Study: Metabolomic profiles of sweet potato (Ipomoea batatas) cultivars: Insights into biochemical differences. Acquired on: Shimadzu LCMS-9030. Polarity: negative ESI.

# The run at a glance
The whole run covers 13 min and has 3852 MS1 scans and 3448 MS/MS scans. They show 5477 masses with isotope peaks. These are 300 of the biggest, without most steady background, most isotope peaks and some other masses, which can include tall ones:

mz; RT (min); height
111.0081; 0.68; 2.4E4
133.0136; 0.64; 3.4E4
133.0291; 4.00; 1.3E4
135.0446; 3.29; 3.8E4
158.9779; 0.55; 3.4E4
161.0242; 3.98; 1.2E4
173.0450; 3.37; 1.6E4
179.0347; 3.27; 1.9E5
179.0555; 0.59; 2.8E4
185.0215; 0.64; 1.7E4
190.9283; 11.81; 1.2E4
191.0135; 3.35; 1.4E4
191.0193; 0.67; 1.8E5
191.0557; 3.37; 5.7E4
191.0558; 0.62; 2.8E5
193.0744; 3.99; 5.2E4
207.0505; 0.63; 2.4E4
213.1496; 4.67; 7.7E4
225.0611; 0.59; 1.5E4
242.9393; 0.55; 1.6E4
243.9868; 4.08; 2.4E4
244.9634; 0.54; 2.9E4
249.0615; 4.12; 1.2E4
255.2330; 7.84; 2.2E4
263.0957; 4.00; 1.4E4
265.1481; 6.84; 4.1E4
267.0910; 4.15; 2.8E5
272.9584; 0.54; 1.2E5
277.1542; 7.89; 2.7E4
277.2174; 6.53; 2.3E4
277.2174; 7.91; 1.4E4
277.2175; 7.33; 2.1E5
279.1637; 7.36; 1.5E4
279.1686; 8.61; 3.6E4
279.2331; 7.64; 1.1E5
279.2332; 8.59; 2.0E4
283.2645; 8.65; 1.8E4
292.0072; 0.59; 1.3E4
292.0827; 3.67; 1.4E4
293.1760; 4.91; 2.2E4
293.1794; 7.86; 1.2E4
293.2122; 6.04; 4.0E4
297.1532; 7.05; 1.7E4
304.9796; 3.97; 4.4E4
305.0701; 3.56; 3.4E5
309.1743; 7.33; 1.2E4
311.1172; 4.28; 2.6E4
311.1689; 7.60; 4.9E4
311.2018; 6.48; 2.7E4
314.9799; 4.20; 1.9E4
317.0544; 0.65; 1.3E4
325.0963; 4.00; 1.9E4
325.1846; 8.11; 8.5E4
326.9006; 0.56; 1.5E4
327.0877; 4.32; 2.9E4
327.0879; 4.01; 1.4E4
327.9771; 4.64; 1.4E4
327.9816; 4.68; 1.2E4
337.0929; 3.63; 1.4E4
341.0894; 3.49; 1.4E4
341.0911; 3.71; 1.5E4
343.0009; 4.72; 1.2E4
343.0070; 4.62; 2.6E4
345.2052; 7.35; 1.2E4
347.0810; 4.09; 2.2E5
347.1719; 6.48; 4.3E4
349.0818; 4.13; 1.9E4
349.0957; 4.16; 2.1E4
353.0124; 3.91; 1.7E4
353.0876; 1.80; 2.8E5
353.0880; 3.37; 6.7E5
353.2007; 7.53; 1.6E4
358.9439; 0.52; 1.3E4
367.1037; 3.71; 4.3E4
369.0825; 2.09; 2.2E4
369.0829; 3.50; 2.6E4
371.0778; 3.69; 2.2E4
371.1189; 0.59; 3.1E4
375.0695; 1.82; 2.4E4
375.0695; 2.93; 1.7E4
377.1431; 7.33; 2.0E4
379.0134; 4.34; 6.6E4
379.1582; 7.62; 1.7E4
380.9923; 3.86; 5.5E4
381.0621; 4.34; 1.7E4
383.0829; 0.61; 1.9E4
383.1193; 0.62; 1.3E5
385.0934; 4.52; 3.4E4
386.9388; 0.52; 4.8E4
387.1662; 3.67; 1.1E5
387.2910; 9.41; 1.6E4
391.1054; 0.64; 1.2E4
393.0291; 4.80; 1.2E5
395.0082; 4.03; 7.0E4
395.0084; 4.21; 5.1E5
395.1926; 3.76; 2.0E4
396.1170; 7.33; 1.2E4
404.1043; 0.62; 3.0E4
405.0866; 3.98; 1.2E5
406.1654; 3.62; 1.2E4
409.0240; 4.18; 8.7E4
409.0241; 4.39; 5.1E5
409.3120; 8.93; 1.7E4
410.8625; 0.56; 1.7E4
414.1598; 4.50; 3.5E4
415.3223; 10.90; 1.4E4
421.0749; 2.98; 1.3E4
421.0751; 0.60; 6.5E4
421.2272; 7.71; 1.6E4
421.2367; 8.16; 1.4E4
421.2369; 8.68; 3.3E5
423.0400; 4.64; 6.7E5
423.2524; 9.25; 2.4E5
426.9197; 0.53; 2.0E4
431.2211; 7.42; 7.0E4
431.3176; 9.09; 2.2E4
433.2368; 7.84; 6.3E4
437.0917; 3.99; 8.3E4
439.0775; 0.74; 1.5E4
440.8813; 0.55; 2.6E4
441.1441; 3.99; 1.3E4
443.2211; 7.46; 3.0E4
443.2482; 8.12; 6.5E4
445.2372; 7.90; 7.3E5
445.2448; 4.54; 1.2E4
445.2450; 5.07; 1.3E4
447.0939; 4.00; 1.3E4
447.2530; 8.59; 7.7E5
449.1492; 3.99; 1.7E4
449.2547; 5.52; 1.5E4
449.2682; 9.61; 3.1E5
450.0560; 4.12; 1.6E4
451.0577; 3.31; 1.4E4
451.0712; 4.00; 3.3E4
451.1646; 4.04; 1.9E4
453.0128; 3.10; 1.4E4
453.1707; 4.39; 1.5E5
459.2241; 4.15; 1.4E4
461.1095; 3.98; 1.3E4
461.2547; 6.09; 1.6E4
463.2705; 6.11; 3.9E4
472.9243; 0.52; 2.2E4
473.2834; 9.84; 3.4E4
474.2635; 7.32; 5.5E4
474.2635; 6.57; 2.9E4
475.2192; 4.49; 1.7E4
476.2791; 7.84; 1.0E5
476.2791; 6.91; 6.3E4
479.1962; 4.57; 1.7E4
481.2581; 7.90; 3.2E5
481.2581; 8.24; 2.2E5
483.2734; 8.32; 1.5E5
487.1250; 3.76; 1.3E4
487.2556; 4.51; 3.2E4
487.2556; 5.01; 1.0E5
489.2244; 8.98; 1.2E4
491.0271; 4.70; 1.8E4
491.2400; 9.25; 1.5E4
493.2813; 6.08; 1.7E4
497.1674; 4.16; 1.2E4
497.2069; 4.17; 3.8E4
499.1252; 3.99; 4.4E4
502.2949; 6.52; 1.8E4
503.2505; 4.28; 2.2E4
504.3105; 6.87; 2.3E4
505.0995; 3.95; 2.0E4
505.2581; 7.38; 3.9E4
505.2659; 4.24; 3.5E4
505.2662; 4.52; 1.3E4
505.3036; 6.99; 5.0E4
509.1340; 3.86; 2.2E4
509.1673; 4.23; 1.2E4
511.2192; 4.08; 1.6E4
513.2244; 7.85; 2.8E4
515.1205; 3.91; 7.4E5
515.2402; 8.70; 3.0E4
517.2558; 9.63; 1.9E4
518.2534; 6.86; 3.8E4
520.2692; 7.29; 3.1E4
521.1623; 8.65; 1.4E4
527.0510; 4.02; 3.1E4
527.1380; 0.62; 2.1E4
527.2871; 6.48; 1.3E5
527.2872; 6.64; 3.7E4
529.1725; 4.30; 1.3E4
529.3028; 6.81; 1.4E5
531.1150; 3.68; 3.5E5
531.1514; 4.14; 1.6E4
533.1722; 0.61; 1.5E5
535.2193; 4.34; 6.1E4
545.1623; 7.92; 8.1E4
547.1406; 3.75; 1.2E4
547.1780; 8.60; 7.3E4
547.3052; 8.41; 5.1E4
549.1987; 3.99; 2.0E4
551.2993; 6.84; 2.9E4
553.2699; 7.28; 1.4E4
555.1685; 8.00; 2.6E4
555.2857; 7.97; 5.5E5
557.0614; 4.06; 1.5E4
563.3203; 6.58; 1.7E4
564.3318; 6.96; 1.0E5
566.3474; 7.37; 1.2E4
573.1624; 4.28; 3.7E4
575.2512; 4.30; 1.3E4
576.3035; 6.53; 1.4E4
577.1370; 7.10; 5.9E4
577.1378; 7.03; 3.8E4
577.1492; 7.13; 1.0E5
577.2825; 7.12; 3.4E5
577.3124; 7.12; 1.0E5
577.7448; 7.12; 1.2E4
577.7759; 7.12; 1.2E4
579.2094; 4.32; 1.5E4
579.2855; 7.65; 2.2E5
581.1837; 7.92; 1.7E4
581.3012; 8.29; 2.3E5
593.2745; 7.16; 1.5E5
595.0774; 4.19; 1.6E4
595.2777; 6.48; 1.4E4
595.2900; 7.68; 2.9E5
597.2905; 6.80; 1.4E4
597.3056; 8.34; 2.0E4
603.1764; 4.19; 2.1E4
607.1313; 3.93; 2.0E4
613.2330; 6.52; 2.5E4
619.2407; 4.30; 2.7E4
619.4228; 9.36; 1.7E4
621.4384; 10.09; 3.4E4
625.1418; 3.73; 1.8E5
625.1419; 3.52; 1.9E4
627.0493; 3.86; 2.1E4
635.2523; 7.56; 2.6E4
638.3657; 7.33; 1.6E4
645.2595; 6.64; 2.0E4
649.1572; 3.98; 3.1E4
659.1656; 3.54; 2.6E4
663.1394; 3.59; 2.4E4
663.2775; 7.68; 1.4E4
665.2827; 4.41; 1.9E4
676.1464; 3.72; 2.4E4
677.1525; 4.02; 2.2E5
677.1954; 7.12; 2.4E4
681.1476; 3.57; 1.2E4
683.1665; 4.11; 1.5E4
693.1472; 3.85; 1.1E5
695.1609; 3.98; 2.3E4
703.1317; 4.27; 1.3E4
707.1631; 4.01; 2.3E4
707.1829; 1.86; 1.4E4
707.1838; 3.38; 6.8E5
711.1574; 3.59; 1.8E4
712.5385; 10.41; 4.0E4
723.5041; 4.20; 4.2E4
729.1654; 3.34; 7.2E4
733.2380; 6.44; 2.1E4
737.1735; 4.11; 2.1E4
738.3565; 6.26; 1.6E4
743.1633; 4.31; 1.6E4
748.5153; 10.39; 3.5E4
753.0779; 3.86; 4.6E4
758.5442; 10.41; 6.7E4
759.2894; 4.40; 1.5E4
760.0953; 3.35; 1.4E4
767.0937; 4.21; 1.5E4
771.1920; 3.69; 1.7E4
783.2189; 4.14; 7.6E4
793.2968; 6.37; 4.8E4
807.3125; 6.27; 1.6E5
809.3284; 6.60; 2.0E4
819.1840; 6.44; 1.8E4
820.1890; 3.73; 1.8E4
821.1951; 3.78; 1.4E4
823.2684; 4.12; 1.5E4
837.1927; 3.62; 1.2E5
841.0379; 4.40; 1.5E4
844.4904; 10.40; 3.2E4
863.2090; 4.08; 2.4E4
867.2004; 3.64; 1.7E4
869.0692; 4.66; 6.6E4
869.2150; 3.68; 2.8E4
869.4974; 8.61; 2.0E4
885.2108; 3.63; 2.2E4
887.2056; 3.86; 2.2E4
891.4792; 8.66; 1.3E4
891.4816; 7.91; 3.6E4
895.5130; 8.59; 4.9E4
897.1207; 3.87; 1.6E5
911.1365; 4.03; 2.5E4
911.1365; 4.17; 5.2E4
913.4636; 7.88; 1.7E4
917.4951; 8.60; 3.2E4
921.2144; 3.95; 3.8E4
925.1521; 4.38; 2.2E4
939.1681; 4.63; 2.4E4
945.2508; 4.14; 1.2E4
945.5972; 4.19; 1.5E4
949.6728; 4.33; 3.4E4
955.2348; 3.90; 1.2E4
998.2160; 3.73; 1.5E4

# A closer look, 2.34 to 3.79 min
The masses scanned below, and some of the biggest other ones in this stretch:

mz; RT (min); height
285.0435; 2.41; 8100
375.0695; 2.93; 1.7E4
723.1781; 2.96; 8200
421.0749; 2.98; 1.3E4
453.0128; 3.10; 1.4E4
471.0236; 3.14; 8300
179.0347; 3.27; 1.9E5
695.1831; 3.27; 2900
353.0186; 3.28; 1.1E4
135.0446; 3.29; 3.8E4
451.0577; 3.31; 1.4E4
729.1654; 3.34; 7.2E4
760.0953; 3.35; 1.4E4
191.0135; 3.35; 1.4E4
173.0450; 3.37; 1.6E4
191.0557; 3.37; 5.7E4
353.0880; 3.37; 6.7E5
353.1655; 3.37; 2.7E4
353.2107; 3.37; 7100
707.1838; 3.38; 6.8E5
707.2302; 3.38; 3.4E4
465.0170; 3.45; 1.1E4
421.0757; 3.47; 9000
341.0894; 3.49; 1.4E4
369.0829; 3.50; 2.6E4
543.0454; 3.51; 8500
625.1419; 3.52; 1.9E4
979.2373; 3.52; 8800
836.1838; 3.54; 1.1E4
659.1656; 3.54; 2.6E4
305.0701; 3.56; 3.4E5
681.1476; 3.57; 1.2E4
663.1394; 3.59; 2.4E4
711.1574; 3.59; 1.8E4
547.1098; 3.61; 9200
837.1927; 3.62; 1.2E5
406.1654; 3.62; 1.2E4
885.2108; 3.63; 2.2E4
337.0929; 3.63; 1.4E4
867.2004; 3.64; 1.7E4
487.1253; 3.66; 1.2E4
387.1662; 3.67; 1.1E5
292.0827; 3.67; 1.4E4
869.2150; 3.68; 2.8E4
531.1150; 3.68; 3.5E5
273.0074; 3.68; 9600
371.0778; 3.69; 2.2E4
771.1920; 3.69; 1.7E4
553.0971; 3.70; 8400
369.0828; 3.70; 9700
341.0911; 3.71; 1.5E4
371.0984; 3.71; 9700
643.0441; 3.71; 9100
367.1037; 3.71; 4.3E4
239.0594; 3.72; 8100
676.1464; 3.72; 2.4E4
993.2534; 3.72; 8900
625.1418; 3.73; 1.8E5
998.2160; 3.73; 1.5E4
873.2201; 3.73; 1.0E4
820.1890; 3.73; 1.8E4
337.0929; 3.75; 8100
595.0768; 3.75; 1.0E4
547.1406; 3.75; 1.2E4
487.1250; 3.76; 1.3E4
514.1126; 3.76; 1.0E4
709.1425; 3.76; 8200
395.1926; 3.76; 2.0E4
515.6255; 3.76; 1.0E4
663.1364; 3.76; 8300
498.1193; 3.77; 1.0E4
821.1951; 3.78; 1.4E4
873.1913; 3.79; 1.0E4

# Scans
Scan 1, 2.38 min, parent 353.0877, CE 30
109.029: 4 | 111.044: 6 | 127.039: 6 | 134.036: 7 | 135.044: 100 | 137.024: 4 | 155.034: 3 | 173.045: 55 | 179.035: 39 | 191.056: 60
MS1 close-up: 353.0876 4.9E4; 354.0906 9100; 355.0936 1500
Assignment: Composition C16H17O9-; not identified further.
Peaks:
  191.056 C7H11O6-
  179.035 C9H7O4-
  173.045 C7H9O5-
  137.024 C7H5O3-
  135.044 C8H7O2-
  127.039 C6H7O3-
  111.044 C6H7O2-

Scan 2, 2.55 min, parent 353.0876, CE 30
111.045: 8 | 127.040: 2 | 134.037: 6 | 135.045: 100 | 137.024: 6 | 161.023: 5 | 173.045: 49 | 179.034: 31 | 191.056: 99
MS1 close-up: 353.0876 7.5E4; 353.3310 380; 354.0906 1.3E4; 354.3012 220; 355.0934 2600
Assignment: Composition C16H17O9-; not identified further.
Peaks:
  191.056 C7H11O6-
  179.034 C9H7O4-
  173.045 C7H9O5-
  161.023 C9H5O3-
  137.024 C7H5O3-
  135.045 C8H7O2-
  111.045 C6H7O2-

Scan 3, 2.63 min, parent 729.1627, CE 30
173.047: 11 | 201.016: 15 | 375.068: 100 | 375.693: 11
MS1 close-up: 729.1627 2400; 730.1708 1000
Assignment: This mass peaks at the same time as that of scan 1, and the two masses fit one molecule, C16H18O9, as [M-H]- there and [2M+Na-2H]- here. The ion is then C32H34NaO18-.
Peaks:
  375.068 C16H16NaO9-
  201.016 C9H6NaO4-

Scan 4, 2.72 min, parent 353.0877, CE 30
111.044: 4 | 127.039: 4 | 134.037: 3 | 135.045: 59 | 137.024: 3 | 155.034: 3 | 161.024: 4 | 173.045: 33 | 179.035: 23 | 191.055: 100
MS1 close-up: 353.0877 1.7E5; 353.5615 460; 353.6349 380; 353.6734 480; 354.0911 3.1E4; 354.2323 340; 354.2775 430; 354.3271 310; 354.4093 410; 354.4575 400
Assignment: Chlorogenic Acid, C16H18O9, [M-H]-, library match (level 2). SMILES O=C(C=Cc1ccc(O)c(O)c1)OC1CC(O)(C(=O)O)CC(O)C1O Alternative with the same formula: Cryptochlorogenic acid (O=C(C=Cc1ccc(O)c(O)c1)OC1C(O)CC(O)(C(=O)O)CC1O).
Peaks:
  191.055 C7H11O6-
  179.035 C9H7O4-
  173.045 C7H9O5-
  161.024 C9H5O3-
  155.034 C7H7O4-
  135.045 C8H7O2-
  127.039 C6H7O3-
  111.044 C6H7O2-

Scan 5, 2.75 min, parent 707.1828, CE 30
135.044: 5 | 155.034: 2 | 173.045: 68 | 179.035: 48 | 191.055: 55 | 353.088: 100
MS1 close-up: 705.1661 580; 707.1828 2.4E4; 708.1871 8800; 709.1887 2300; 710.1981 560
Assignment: Comes out with scan 4, and the two masses fit one molecule, C16H18O9, as [M-H]- there and [2M-H]- here. So this ion is probably C32H35O18-.
Peaks:
  353.088 C16H17O9-
  191.055 C7H11O6-
  179.035 C9H7O4-
  173.045 C7H9O5-
  135.044 C8H7O2-

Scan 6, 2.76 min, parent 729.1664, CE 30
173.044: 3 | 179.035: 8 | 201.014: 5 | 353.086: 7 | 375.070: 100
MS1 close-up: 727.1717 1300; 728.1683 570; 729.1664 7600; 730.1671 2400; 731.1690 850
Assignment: Comes out with scan 4, and the two masses fit one molecule, C16H18O9, as [M-H]- there and [2M+Na-2H]- here. The ion is then C32H34NaO18-.
Peaks:
  179.035 C9H7O4-

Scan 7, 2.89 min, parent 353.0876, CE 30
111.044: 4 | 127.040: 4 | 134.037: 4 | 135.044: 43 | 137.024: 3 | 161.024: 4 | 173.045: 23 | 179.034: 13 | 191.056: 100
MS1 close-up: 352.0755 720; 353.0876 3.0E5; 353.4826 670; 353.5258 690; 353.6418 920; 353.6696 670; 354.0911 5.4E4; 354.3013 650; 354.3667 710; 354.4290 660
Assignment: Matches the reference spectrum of Chlorogenic Acid. Formula C16H18O9, ion [M-H]-, structure O=C(C=Cc1ccc(O)c(O)c1)OC1CC(O)(C(=O)O)CC(O)C1O. The spectrum does not separate it from Cryptochlorogenic acid (O=C(C=Cc1ccc(O)c(O)c1)OC1C(O)CC(O)(C(=O)O)CC1O).
Peaks:
  191.056 C7H11O6-
  179.034 C9H7O4-
  173.045 C7H9O5-
  161.024 C9H5O3-
  135.044 C8H7O2-
  127.040 C6H7O3-
  111.044 C6H7O2-

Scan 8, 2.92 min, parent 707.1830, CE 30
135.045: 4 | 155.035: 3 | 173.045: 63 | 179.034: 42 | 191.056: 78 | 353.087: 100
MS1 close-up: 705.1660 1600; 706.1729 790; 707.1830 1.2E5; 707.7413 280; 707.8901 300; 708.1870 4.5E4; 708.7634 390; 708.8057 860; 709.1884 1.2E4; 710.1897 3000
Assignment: Comes out with scan 4, and together they fit one molecule, C16H18O9, as [M-H]- there and [2M-H]- here. The ion is then C32H35O18-.
Peaks:
  353.087 C16H17O9-
  191.056 C7H11O6-
  179.034 C9H7O4-
  173.045 C7H9O5-
  135.045 C8H7O2-

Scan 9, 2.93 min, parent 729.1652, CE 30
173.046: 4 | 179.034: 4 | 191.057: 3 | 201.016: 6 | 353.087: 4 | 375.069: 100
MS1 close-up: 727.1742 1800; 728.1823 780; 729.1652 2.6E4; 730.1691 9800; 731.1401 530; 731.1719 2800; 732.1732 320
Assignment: This mass peaks at the same time as that of scan 4, and together they fit one molecule, C16H18O9, as [M-H]- there and [2M+Na-2H]- here. The ion is then C32H34NaO18-.
Peaks:
  353.087 C16H17O9-
  201.016 C9H6NaO4-
  179.034 C9H7O4-

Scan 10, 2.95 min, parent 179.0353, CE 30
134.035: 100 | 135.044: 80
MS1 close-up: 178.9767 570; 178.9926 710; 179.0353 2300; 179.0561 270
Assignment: This mass peaks at the same time as that of scan 4, which has this ion among its fragments, so it may be a piece broken off in the ion source. From this scan alone: Composition C9H7O4-; not identified further. May be an in-source fragment.

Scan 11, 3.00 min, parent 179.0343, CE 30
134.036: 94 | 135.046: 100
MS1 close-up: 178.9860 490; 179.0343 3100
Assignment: This mass peaks at the same time as that of scan 4, which has this ion among its fragments, so it may be a piece formed before the scan. Going by this scan only: [M-H]- of C9H8O4, probably Caffeic acid, O=C(O)C=Cc1ccc(O)c(O)c1.
Peaks:
  135.046 C8H7O2- (CO2 lost)
Ranked candidates for C9H8O4 [M-H]-:
  Caffeic acid, O=C(O)C=Cc1ccc(O)c(O)c1: 73%
  none of these: 27%

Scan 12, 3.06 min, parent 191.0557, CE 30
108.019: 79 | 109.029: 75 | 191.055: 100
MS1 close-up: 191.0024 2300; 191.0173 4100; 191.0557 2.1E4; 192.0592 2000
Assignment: This mass peaks at the same time as that of scan 4, whose fragments include this mass, so it may be a piece broken off in the ion source. From this scan alone: Best ion formula, uncertain: C7H11O6-. This scan alone may not settle the call.

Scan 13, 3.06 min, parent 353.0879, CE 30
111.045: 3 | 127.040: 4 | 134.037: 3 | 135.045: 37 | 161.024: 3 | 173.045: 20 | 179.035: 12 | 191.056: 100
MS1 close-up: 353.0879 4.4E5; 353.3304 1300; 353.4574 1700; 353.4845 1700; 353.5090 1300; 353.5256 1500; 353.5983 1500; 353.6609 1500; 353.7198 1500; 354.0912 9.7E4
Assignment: Putatively Chlorogenic Acid (C16H18O9, [M-H]-): O=C(C=Cc1ccc(O)c(O)c1)OC1CC(O)(C(=O)O)CC(O)C1O The isomer Cryptochlorogenic acid (O=C(C=Cc1ccc(O)c(O)c1)OC1C(O)CC(O)(C(=O)O)CC1O) fits about as well.
Peaks:
  191.056 C7H11O6-
  173.045 C7H9O5-
  161.024 C9H5O3-
  135.045 C8H7O2-
  127.040 C6H7O3-
  111.045 C6H7O2-

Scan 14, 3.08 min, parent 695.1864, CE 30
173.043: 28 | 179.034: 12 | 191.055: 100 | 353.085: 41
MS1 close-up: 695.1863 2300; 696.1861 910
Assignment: Ion C31H35O18-, likely [M-H]- of C31H36O18; structure open.
Peaks:
  353.085 C16H17O9-
  191.055 C7H11O6-

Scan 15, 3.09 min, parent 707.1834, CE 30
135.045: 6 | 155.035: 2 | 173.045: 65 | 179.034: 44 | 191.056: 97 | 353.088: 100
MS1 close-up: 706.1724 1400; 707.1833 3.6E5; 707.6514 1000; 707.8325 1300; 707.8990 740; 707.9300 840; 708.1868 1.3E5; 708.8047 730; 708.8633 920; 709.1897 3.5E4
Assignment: This mass peaks at the same time as that of scan 4, and the two masses fit one molecule, C16H18O9, as [M-H]- there and [2M-H]- here. The ion is then C32H35O18-.
Peaks:
  353.088 C16H17O9-
  191.056 C7H11O6-
  179.034 C9H7O4-
  173.045 C7H9O5-
  135.045 C8H7O2-

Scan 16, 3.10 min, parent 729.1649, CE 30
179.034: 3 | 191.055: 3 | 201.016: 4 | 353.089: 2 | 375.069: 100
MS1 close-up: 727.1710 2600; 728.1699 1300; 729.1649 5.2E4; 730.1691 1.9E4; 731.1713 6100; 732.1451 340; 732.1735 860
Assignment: This mass peaks at the same time as that of scan 4, and the two masses fit one molecule, C16H18O9, as [M-H]- there and [2M+Na-2H]- here. The ion is then C32H34NaO18-.

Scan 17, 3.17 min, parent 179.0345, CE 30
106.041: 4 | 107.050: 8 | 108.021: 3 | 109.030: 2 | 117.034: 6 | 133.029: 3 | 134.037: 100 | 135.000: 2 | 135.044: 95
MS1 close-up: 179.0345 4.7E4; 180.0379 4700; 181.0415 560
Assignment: This mass peaks at the same time as that of scan 4, which has this ion among its fragments, so it may be a piece broken off in the ion source. Going by this scan only: [M-H]-, C9H8O4, O=C(O)C=Cc1ccc(O)c(O)c1, Caffeic acid [level 2].
Peaks:
  135.044 C8H7O2- (CO2 lost)
  134.037 C8H6O2-•
  133.029 C8H5O2- (CH2O2 lost)
  117.034 C8H5O- (CH2O3 lost)
  109.030 C6H5O2- (piece *c1ccc(O)c(O)c1)
  107.050 C7H7O- (C2O3 lost)

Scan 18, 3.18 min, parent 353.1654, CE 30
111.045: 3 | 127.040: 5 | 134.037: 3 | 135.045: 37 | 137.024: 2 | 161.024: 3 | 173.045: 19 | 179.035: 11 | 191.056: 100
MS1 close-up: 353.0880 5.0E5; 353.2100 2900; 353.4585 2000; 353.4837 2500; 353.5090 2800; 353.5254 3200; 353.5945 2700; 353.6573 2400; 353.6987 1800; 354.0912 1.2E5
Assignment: Candidate ion formulas, none certain: C15H29O7S- 0.47. The spectrum may be mixed.

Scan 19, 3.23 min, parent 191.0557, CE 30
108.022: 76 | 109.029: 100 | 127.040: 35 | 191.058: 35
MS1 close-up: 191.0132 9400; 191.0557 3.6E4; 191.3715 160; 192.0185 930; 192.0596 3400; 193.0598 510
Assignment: This mass peaks at the same time as that of scan 4, whose fragments include this mass, so it may be a piece formed before the scan. From this scan alone: Composition C7H11O6-; not identified further. May be an in-source fragment.
Peaks:
  127.040 C6H7O3- (CH2O2 + H2O lost)
  109.029 C6H5O2-
  108.022 C6H4O2-•

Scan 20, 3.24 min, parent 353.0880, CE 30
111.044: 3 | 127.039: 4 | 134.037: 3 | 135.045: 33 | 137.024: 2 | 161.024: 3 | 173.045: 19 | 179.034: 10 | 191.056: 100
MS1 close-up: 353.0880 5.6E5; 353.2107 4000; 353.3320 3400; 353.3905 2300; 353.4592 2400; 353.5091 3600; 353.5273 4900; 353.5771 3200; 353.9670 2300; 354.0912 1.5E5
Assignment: [M-H]- of Chlorogenic Acid (C16H18O9); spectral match. O=C(C=Cc1ccc(O)c(O)c1)OC1CC(O)(C(=O)O)CC(O)C1O The spectrum does not separate it from Cryptochlorogenic acid (O=C(C=Cc1ccc(O)c(O)c1)OC1C(O)CC(O)(C(=O)O)CC1O).
Peaks:
  191.056 C7H11O6-
  173.045 C7H9O5-
  161.024 C9H5O3-
  135.045 C8H7O2-
  127.039 C6H7O3-
  111.044 C6H7O2-

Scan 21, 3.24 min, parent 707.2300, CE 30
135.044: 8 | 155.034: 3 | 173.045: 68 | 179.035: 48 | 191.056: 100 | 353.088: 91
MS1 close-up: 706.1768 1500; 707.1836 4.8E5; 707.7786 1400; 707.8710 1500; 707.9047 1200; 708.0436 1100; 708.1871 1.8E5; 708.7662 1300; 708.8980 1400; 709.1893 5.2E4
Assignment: Candidate ion formulas, none certain: C23H47O22S- 0.71; C26H43O22- 0.15. Under C23H47O22S-: fragment formulas: 353.088 C16H17O9-, 191.056 C7H11O6-, 179.035 C9H7O4-, 173.045 C7H9O5-, 135.044 C8H7O2-. The spectrum may be mixed.

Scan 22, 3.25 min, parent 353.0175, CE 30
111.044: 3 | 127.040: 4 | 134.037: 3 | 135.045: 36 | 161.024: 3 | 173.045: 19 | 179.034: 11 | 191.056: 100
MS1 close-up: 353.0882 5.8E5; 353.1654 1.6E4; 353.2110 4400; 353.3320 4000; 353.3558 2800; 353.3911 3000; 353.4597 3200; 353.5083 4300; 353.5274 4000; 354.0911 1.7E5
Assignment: Candidate ion formulas, none certain: C15H13O6S2- 0.19. The spectrum may be mixed.

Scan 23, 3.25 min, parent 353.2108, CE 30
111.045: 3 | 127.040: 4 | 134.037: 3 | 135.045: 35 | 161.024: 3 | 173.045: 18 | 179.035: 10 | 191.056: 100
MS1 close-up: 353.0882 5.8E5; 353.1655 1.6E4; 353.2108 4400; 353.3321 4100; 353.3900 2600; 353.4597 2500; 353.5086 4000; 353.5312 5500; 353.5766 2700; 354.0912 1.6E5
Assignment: Best ion formula, uncertain: C23H29O3-. Another ion of the same compound would help confirm this. Some main peaks are unassigned, so the spectrum may be mixed. The spectrum may be mixed.

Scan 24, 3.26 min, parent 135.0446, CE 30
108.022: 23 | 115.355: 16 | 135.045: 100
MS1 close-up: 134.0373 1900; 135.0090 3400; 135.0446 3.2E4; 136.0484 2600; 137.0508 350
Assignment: This mass peaks at the same time as that of scan 4, which has this ion among its fragments, so it may be a piece formed before the scan. Going by this scan only: Composition C8H7O2-; not identified further. May be an in-source fragment.
Peaks:
  135.045 C8H7O2- (precursor)
  108.022 C6H4O2-•

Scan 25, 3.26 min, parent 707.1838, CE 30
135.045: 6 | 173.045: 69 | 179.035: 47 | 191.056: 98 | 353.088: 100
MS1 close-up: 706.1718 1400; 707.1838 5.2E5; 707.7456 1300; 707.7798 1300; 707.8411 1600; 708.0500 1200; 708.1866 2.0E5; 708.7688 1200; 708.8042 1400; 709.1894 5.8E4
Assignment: This mass peaks at the same time as that of scan 4, and the two masses fit one molecule, C16H18O9, as [M-H]- there and [2M-H]- here. The ion is then C32H35O18-.
Peaks:
  353.088 C16H17O9-
  191.056 C7H11O6-
  179.035 C9H7O4-
  173.045 C7H9O5-
  135.045 C8H7O2-

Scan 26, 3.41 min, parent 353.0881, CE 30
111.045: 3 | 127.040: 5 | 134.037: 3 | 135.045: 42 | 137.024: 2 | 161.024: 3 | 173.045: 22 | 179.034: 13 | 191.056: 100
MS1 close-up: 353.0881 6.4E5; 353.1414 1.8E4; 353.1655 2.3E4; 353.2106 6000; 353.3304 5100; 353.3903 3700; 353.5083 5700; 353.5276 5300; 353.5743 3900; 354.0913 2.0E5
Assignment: Putatively Chlorogenic Acid (C16H18O9, [M-H]-): O=C(C=Cc1ccc(O)c(O)c1)OC1CC(O)(C(=O)O)CC(O)C1O Ambiguous: Cryptochlorogenic acid (O=C(C=Cc1ccc(O)c(O)c1)OC1C(O)CC(O)(C(=O)O)CC1O) fits too.
Peaks:
  191.056 C7H11O6-
  179.034 C9H7O4-
  173.045 C7H9O5-
  161.024 C9H5O3-
  135.045 C8H7O2-
  127.040 C6H7O3-
  111.045 C6H7O2-

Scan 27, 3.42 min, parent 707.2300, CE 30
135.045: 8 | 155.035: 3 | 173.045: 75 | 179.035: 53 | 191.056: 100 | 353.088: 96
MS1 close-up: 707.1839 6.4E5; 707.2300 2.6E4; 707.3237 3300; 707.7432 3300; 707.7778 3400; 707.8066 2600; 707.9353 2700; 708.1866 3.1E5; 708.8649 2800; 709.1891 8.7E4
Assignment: Candidate ion formulas, none certain: C26H43O22- 0.20; C32H39N2O16- 0.15. The spectrum may be mixed.

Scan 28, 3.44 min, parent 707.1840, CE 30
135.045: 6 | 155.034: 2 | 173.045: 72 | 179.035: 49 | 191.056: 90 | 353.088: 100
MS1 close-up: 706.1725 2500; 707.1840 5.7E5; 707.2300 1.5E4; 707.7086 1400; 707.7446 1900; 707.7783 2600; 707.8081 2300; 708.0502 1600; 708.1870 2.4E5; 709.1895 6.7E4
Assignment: This mass peaks at the same time as that of scan 4, and the two masses fit one molecule, C16H18O9, as [M-H]- there and [2M-H]- here. The ion is then C32H35O18-.
Peaks:
  353.088 C16H17O9-
  191.056 C7H11O6-
  179.035 C9H7O4-
  173.045 C7H9O5-
  135.045 C8H7O2-

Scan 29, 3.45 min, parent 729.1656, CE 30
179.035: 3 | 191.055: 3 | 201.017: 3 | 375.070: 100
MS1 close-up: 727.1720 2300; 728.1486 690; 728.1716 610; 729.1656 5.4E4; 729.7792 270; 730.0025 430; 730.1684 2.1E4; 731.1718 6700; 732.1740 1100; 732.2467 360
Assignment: This mass peaks at the same time as that of scan 4, and the two masses fit one molecule, C16H18O9, as [M-H]- there and [2M+Na-2H]- here. That would make the ion C32H34NaO18-.

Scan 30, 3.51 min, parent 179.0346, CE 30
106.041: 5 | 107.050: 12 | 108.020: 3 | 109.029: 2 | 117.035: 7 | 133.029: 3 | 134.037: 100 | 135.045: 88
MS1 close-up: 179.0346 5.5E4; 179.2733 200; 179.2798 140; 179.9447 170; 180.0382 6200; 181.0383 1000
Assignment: This mass peaks at the same time as that of scan 4, whose fragments include this mass, so it may be a piece broken off in the ion source. Without that clue: C9H8O4, seen as [M-H]-. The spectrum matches Caffeic acid, O=C(O)C=Cc1ccc(O)c(O)c1 (MSI level 2).
Peaks:
  135.045 C8H7O2- (CO2 lost)
  134.037 C8H6O2-•
  133.029 C8H5O2- (CH2O2 lost)
  117.035 C8H5O- (CH2O3 lost)
  109.029 C6H5O2- (piece *c1ccc(O)c(O)c1)
  107.050 C7H7O- (C2O3 lost)

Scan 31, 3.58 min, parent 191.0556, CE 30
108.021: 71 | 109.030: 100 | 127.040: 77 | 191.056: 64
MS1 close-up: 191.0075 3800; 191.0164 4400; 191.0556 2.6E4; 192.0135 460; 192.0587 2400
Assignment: This mass peaks at the same time as that of scan 4, whose fragments include this mass, so it may be a piece broken off in the ion source. Without that clue: Composition C7H11O6-; not identified further. May be an in-source fragment.
Peaks:
  191.056 C7H11O6- (precursor)
  127.040 C6H7O3- (CH2O2 + H2O lost)
  109.030 C6H5O2-
  108.021 C6H4O2-•

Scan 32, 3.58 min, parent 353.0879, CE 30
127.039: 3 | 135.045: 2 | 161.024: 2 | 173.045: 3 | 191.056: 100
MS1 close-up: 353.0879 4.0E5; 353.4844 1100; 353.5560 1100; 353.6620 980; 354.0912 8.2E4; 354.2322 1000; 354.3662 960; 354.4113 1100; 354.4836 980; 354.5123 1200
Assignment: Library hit: Chlorogenic Acid; C16H18O9; [M-H]-; O=C(C=Cc1ccc(O)c(O)c1)OC1CC(O)(C(=O)O)CC(O)C1O.
Peaks:
  191.056 C7H11O6- quinate
  173.045 C7H9O5- (piece *C1CC(O)(C(=O)O)CC(O)C1O)
  161.024 C9H5O3- (piece *C(=O)C=Cc1ccc(O)c(O)c1)
  135.045 C8H7O2- (piece *C=Cc1ccc(O)c(O)c1)
  127.039 C6H7O3-

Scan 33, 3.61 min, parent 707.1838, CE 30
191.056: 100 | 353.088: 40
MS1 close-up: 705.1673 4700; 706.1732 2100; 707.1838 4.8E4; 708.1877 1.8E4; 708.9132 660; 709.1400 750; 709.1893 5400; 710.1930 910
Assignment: This mass peaks at the same time as that of scan 4, and together they fit one molecule, C16H18O9, as [M-H]- there and [2M-H]- here. The ion is then C32H35O18-.
Peaks:
  353.088 C16H17O9-
  191.056 C7H11O6-

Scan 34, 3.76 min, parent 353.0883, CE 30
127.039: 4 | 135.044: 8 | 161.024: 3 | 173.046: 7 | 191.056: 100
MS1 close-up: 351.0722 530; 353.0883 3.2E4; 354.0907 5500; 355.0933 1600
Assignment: Putatively Chlorogenic Acid (C16H18O9, [M-H]-): O=C(C=Cc1ccc(O)c(O)c1)OC1CC(O)(C(=O)O)CC(O)C1O.
Peaks:
  191.056 C7H11O6- quinate
  173.046 C7H9O5- (piece *C1CC(O)(C(=O)O)CC(O)C1O)
  161.024 C9H5O3- (piece *C(=O)C=Cc1ccc(O)c(O)c1)
  135.044 C8H7O2- (piece *C=Cc1ccc(O)c(O)c1)
  127.039 C6H7O3-

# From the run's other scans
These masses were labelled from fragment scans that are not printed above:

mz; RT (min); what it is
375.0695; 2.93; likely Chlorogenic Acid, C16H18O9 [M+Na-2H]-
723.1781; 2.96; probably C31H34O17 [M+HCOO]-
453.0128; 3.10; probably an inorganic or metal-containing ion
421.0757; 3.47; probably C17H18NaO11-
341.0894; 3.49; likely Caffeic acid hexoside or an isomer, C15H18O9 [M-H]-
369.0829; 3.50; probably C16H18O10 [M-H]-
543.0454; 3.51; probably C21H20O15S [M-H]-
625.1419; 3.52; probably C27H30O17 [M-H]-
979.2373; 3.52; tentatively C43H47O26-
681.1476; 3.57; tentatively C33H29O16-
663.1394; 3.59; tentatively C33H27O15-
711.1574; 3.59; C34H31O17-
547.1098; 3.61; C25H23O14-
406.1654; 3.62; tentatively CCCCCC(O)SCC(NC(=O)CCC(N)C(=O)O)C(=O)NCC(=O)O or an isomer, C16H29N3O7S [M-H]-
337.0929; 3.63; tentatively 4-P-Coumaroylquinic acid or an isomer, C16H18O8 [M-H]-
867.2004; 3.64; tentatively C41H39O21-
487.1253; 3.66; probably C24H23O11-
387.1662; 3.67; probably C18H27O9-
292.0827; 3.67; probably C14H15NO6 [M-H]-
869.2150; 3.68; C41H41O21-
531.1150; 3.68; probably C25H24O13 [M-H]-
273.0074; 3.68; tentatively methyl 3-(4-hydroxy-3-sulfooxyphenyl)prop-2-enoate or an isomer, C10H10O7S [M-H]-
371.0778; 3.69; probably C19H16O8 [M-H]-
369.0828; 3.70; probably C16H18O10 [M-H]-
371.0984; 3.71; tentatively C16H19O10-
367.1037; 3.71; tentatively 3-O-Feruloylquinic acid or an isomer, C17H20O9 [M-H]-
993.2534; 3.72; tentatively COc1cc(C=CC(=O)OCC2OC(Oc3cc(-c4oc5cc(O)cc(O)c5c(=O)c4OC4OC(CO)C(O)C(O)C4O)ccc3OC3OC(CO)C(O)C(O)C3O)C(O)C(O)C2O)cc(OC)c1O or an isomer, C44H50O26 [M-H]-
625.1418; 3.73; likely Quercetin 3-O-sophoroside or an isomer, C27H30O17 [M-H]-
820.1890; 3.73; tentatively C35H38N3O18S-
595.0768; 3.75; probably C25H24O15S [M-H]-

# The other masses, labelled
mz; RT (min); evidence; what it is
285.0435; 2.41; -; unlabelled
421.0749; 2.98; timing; probably [M-H+HCOONa]- of the molecule that gives 375.0695 (likely Chlorogenic Acid)
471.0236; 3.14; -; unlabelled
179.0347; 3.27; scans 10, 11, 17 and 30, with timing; likely Caffeic acid, C9H8O4 [M-H]-, though it may just be an in-source fragment of the molecule that gives 353.0880 (putatively Chlorogenic Acid or an isomer)
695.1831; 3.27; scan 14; probably C31H36O18 [M-H]-
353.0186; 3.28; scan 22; unlabelled
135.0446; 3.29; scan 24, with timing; C8H7O2-, probably an in-source fragment of the molecule that gives 353.0880 (putatively Chlorogenic Acid or an isomer)
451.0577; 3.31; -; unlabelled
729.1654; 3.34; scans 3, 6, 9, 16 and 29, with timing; probably [2M+Na-2H]- of the molecule that gives 353.0880 (putatively Chlorogenic Acid or an isomer)
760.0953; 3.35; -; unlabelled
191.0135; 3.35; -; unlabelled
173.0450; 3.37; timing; probably an in-source fragment of the molecule that gives 353.0880 (putatively Chlorogenic Acid or an isomer)
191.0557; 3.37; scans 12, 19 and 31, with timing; C7H11O6-, probably an in-source fragment of the molecule that gives 353.0880 (putatively Chlorogenic Acid or an isomer)
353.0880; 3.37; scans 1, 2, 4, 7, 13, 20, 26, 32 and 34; putatively Chlorogenic Acid or an isomer, C16H18O9 [M-H]-
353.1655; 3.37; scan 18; unlabelled
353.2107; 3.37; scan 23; tentatively C23H29O3- (the spectrum may be mixed)
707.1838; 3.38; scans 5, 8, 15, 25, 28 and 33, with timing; probably [2M-H]- of the molecule that gives 353.0880 (putatively Chlorogenic Acid or an isomer)
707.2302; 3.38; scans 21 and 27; unlabelled
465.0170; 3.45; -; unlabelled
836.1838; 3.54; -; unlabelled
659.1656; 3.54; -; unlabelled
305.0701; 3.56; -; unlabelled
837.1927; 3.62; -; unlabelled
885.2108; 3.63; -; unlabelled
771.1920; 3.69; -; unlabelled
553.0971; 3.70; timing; probably [M+Na-2H]- of the molecule that gives 531.1150 (C25H24O13)
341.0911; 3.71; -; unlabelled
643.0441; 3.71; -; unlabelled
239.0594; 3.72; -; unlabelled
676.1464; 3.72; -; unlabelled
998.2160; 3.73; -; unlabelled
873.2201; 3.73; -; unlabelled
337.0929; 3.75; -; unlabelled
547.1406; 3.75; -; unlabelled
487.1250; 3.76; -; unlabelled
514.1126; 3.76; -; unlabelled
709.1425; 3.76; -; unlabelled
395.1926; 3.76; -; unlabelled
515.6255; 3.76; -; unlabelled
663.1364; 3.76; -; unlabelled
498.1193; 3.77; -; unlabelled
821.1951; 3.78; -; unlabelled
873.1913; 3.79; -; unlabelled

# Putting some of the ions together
- At 2.93 min, 2 masses probably come from one molecule, likely Chlorogenic Acid (C16H18O9): 375.0695 [M+Na-2H]- and 421.0749 [M-H+HCOONa]-.
- At 3.37 min, 6 masses probably come from one molecule, putatively Chlorogenic Acid or an isomer (C16H18O9): 353.0880 [M-H]-, 707.1838 [2M-H]-, 729.1654 [2M+Na-2H]-, 135.0446 fragment, 173.0450 fragment and 191.0557 fragment.
- At 3.68 min, 2 masses probably come from one molecule, C25H24O13: 531.1150 [M-H]- and 553.0971 [M+Na-2H]-.